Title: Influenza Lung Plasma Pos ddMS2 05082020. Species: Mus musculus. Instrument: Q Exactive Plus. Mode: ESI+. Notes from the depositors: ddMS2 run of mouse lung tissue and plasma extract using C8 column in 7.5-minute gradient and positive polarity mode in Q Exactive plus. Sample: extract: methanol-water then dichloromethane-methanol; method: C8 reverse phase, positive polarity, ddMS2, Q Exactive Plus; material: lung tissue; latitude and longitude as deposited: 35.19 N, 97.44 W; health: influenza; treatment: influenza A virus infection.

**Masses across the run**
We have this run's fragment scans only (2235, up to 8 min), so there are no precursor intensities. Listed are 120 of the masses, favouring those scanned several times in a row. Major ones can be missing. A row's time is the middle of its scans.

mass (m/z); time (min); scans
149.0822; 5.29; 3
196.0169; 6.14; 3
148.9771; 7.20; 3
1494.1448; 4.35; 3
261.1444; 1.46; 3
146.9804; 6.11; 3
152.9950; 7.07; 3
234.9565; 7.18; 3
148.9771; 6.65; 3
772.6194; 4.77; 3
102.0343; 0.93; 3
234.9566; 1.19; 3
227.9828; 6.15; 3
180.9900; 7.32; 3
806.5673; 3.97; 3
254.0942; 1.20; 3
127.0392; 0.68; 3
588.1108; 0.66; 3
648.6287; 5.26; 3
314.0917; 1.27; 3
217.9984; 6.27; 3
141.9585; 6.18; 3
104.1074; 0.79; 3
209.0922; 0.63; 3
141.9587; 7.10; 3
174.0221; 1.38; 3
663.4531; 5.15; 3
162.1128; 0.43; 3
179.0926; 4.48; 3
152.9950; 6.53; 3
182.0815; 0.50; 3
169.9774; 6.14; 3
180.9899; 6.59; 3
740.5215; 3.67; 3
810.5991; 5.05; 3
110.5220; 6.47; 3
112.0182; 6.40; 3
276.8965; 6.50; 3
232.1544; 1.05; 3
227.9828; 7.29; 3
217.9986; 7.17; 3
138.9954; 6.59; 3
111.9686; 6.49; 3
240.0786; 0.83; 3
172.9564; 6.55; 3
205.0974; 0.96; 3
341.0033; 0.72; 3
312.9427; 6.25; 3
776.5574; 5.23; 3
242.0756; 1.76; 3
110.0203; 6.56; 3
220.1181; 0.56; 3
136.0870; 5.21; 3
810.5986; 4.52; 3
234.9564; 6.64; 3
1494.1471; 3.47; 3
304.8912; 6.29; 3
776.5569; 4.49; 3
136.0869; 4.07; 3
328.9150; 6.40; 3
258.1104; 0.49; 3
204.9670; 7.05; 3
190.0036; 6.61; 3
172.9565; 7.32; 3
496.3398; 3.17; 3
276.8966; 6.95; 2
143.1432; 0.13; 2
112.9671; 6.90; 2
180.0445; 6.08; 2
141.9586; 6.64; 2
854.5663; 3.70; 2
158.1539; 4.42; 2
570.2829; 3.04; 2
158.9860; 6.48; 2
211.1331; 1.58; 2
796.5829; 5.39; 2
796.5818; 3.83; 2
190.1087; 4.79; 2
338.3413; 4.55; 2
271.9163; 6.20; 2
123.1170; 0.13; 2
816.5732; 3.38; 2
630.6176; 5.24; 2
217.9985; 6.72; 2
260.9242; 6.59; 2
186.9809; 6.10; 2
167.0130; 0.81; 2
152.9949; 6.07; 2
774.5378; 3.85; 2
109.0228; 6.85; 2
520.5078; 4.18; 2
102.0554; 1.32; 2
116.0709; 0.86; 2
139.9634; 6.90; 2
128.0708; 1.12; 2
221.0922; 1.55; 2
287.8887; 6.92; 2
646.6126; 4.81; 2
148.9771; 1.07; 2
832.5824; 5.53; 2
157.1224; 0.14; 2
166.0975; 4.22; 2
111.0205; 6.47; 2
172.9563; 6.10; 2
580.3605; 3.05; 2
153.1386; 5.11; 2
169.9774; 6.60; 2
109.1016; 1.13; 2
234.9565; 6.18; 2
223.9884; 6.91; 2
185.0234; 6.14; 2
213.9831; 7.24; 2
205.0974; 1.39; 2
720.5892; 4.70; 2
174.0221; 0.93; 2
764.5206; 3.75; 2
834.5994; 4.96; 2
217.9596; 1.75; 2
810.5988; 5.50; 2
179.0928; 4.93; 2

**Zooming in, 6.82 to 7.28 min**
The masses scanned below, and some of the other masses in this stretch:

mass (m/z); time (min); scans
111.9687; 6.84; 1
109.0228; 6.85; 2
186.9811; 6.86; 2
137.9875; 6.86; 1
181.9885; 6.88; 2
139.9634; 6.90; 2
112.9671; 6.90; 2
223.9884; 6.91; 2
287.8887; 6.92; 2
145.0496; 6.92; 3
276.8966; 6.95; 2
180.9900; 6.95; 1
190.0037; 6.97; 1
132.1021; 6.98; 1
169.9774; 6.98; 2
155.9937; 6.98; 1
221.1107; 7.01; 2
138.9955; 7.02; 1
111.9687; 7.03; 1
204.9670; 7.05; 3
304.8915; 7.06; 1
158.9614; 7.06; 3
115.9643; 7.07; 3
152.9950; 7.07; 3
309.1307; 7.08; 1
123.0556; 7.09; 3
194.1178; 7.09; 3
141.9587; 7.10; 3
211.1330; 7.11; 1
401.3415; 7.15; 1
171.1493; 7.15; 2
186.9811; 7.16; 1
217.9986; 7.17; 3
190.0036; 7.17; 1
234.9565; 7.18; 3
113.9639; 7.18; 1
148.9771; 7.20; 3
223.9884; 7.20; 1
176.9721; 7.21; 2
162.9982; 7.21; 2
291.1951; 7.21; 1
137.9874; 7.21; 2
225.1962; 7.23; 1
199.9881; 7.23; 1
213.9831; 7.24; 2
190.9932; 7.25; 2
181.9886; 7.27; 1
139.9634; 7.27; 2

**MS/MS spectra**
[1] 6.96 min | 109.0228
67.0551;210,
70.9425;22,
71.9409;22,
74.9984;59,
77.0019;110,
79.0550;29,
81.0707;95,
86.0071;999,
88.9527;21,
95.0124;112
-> Unassigned.

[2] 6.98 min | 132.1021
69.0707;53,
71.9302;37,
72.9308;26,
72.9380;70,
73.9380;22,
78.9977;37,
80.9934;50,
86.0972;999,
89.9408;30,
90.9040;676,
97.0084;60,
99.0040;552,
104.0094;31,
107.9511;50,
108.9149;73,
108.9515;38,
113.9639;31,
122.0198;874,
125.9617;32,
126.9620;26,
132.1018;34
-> The ion is C6H14NO2+. A better scan would help confirm this. Much of the strong signal is not assigned to this ion.

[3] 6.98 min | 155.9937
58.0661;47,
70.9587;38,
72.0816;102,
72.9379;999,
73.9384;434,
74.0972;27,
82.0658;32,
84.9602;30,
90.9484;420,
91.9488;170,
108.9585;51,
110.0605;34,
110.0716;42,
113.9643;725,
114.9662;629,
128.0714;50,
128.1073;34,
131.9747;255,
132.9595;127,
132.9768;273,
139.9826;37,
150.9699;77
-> Reads as inorganic or metal-containing ion.

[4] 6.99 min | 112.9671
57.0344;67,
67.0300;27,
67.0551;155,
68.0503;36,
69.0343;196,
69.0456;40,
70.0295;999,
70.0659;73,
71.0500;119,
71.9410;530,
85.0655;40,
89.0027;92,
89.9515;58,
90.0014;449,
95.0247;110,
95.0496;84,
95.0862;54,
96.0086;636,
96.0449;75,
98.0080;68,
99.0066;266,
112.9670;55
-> Unknown.

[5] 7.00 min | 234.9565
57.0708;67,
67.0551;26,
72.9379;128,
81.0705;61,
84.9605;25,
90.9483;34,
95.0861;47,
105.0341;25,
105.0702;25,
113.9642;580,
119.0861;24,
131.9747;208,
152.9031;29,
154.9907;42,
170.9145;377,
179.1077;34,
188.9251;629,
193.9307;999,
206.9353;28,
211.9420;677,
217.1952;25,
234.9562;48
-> Reads as inorganic or metal-containing ion.

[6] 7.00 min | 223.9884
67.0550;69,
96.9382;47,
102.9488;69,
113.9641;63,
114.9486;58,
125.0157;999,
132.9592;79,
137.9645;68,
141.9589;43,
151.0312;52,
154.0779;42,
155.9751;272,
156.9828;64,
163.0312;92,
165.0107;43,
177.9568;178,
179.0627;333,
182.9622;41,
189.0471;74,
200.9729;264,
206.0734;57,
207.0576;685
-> Reads as inorganic or metal-containing ion. A better scan would help confirm this.

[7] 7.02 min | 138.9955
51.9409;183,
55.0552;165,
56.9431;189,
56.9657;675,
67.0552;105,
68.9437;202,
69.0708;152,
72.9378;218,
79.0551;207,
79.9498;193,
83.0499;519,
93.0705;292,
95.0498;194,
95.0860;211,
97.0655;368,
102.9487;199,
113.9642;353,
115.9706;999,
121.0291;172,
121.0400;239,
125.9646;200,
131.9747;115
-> Not annotated.

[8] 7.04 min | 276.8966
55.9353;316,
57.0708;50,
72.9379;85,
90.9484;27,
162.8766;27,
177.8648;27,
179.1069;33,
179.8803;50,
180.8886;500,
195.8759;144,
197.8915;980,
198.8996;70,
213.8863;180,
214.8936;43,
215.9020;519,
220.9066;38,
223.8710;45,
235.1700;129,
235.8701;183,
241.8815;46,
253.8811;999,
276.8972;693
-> Reads as inorganic or metal-containing ion.

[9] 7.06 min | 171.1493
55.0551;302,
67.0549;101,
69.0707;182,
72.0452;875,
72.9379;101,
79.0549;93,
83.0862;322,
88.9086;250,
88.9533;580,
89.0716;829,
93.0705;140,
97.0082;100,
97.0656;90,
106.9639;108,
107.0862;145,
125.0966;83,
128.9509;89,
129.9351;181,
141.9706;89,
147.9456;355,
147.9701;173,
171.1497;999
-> Ion C9H19N2O+, likely [M+H]+ of C9H18N2O; structure open.
Peaks:
- 171.1497 = precursor
- 125.0966 = C8H13O+
- 107.0862 = C8H11+
- 97.0656 = C6H9O+
- 93.0705 = C7H9+
- 89.0716 = C3H9N2O+
- 83.0862 = C6H11+
- 79.0549 = C6H7+
- 72.0452 = C3H6NO+
- 69.0707 = C5H9+
- 67.0549 = C5H7+
- 55.0551 = C4H7+
Possible structures for C9H18N2O [M+H]+ (probability):
- 3-Cyclohexyl-1,1-dimethylurea, CN(C)C(=O)NC1CCCCC1 0.39
- something else 0.61

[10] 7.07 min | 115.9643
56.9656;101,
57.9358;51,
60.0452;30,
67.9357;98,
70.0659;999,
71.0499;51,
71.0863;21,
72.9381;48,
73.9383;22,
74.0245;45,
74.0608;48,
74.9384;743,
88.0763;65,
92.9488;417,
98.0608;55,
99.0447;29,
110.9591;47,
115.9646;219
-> Probably not a sample metabolite as such: nickel adduct ion, NiC2H4NO+.

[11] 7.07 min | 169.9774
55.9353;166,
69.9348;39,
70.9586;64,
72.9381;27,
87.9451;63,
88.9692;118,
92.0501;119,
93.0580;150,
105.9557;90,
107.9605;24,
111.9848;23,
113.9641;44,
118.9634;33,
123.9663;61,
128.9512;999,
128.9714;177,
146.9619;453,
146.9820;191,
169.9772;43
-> Reads as inorganic or metal-containing ion.

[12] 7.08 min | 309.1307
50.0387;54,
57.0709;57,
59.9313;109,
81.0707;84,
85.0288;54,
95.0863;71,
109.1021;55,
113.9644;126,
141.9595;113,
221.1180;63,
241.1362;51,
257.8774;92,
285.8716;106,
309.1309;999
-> Best ion formula, uncertain: C14H22NaO6+. This ion alone may not settle the call.

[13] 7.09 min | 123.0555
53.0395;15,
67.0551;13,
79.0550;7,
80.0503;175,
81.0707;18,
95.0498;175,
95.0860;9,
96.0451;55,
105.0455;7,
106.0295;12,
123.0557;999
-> Tentatively Nicotinamide, NC(=O)c1cccnc1 or a related isomer (C6H6N2O, [M+H]+).
Peaks:
- 123.0557 = precursor
- 106.0295 = C6H4NO+
- 105.0455 = C6H5N2+
- 96.0451 = C5H6NO+
- 80.0503 = C5H6N+
- 67.0551 = C5H7+
- 53.0395 = C4H5+
Possible structures for C6H6N2O [M+H]+ (probability):
- Nicotinamide, NC(=O)c1cccnc1 0.42
- something else 0.58

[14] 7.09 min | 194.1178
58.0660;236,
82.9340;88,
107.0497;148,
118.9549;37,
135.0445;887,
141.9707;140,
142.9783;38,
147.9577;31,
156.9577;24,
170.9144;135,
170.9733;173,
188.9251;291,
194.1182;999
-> Tentatively (4-carboxyphenyl)methyl-trimethylazanium, C[N+](C)(C)Cc1ccc(C(=O)O)cc1 or a related isomer (C11H16NO2, [M]+).
Peaks:
- 194.1182 = precursor
- 135.0445 = C8H7O2+
- 107.0497 = C7H7O+
- 58.0660 = C3H8N+
Possible structures for C11H16NO2 [M]+ (probability):
- (4-carboxyphenyl)methyl-trimethylazanium, C[N+](C)(C)Cc1ccc(C(=O)O)cc1 0.38
- (3-carboxyphenyl)methyl-trimethylazanium, C[N+](C)(C)Cc1cccc(C(=O)O)c1 0.03
- something else 0.59

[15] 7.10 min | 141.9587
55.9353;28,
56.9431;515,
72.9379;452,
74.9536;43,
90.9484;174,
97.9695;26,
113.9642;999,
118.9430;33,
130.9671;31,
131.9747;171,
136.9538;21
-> Reads as inorganic or metal-containing ion.

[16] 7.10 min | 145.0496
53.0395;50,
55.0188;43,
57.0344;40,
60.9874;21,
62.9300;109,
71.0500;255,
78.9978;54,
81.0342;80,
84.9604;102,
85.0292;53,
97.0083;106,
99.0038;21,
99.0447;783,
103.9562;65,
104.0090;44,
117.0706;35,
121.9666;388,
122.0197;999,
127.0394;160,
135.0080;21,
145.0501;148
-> The ion is C6H9O4+. Much of the strong signal is not assigned to this ion.

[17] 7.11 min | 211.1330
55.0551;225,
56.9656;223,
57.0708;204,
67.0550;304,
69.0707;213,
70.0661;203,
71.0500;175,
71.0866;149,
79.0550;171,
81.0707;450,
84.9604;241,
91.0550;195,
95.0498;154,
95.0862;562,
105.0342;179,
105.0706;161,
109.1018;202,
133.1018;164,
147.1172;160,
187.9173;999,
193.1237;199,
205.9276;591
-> Mass differences fit H2O to 193.1237, CH2O2 + H2O to 147.1172. By mass alone: 147.1172 C11H15+, 133.1018 C10H13+, 109.1018 C8H13+, 105.0706 C8H9+, 95.0862 C7H11+, 95.0498 C6H7O+, 91.0550 C7H7+, 81.0707 C6H9+, 79.0550 C6H7+, 71.0866 C5H11+, 71.0500 C4H7O+, 69.0707 C5H9+, 67.0550 C5H7+, 57.0708 C4H9+, 55.0551 C4H7+. Often a marker: 91.0550 (benzyl or tropylium); isomers are possible.

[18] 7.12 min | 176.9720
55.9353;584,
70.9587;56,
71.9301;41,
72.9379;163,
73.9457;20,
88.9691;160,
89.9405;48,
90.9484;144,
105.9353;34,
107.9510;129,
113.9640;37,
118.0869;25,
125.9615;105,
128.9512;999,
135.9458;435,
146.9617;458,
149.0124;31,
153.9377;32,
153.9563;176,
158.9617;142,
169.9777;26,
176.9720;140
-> Reads as inorganic or metal-containing ion.

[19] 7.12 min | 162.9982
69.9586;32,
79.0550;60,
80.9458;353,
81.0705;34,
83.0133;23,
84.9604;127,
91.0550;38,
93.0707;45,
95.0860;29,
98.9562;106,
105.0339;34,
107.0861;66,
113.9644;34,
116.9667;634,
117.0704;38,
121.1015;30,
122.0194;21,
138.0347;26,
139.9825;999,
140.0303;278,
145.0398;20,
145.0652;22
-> Reads as inorganic or metal-containing ion. A better scan would help confirm this.

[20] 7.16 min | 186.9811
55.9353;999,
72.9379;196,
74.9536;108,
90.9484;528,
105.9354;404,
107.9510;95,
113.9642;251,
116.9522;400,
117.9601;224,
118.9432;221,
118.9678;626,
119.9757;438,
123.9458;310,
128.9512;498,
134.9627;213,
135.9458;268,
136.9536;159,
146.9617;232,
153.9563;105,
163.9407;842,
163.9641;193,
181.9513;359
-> Reads as inorganic or metal-containing ion.

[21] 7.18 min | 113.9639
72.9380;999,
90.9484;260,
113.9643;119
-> Probably not a sample metabolite as such: iron adduct ion, FeC2H4NO+.

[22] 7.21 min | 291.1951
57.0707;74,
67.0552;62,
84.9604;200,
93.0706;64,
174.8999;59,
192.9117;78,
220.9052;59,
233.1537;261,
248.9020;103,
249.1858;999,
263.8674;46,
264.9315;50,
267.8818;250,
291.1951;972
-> Mass differences fit C2H2O to 249.1858. By mass alone: 93.0706 C7H9+, 67.0552 C5H7+, 57.0707 C4H9+. Candidate ion formulas, none certain: C18H27O3+, score 0.35.

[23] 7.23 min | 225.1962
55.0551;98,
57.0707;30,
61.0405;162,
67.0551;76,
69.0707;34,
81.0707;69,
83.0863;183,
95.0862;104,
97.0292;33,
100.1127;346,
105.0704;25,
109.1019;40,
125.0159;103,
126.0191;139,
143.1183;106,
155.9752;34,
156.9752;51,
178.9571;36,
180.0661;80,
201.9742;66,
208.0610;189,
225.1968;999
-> Likely Dicyclohexylurea, O=C(NC1CCCCC1)NC1CCCCC1 or a close isomer (C13H24N2O, [M+H]+). Likely class: Organic carbonic acids and derivatives.
Peaks:
- 225.1968 = precursor
- 143.1183 = C7H15N2O+
- 109.1019 = C8H13+
- 105.0704 = C8H9+
- 100.1127 = C6H14N+
- 95.0862 = C7H11+
- 83.0863 = C6H11+
- 81.0707 = C6H9+
- 69.0707 = C5H9+
- 67.0551 = C5H7+
- 57.0707 = C4H9+
- 55.0551 = C4H7+
Possible structures for C13H24N2O [M+H]+ (probability):
- Dicyclohexylurea, O=C(NC1CCCCC1)NC1CCCCC1 0.46
- something else 0.54

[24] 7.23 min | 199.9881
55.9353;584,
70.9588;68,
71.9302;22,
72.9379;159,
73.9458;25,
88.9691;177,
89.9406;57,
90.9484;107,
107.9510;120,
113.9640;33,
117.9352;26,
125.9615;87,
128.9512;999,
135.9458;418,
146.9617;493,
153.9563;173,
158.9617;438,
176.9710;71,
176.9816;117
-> Reads as inorganic or metal-containing ion.

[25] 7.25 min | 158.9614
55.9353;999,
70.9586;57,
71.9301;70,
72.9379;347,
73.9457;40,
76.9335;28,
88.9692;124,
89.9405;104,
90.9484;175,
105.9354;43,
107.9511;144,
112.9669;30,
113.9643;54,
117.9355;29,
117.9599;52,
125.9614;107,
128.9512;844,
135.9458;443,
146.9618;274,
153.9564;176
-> Reads as salt cluster ion.

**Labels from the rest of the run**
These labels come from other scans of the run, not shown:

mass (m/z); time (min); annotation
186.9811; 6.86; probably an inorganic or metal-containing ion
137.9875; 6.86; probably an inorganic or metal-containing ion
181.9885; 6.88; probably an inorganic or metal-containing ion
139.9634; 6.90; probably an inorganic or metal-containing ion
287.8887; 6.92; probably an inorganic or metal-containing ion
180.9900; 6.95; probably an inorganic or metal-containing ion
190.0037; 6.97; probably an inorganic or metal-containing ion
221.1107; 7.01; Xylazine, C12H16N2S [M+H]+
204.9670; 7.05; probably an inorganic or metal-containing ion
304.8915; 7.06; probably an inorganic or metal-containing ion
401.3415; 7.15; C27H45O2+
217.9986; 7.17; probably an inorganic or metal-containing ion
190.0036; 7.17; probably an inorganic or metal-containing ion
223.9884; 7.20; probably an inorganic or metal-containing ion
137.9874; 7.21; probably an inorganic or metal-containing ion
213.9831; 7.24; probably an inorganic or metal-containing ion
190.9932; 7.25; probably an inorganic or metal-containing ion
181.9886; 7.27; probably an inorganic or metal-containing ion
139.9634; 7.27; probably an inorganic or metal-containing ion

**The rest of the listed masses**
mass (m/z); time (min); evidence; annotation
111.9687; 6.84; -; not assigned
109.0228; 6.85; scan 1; not assigned
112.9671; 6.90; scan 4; not assigned
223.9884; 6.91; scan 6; probably an inorganic or metal-containing ion
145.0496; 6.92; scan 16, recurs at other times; probably C6H9O4+ (the spectrum may be mixed) (perhaps background, or a peak's tail)
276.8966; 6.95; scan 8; probably an inorganic or metal-containing ion
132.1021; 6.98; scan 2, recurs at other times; probably C6H14NO2+ (the spectrum may be mixed) (perhaps background, or a peak's tail)
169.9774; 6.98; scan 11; probably an inorganic or metal-containing ion
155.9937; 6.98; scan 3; probably an inorganic or metal-containing ion
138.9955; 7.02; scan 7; not assigned
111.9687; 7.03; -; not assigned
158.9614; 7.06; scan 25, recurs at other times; probably a salt cluster ion (perhaps background, or a peak's tail)
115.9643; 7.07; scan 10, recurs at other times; probably a nickel adduct ion (perhaps background, or a peak's tail)
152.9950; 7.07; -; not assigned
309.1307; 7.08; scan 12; tentatively C14H22NaO6+
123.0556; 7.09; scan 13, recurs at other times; tentatively Nicotinamide or an isomer, C6H6N2O [M+H]+ (perhaps background, or a peak's tail)
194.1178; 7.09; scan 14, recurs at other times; tentatively (4-carboxyphenyl)methyl-trimethylazanium or an isomer, C11H16NO2 [M]+, usually a lab contaminant (perhaps background, or a peak's tail)
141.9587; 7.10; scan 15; probably an inorganic or metal-containing ion
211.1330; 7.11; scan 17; not assigned
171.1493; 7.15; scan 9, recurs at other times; probably C9H18N2O [M+H]+ (perhaps background, or a peak's tail)
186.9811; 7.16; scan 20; probably an inorganic or metal-containing ion
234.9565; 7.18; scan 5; probably an inorganic or metal-containing ion
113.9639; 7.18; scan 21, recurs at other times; probably an iron adduct ion (perhaps background, or a peak's tail)
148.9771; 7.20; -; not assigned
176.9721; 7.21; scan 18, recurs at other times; probably an inorganic or metal-containing ion (perhaps background, or a peak's tail)
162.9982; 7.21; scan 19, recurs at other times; probably an inorganic or metal-containing ion (perhaps background, or a peak's tail)
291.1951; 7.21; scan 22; not assigned
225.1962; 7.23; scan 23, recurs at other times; likely Dicyclohexylurea or an isomer, C13H24N2O [M+H]+, usually a lab contaminant (perhaps background, or a peak's tail)
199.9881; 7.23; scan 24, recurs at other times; probably an inorganic or metal-containing ion (perhaps background, or a peak's tail)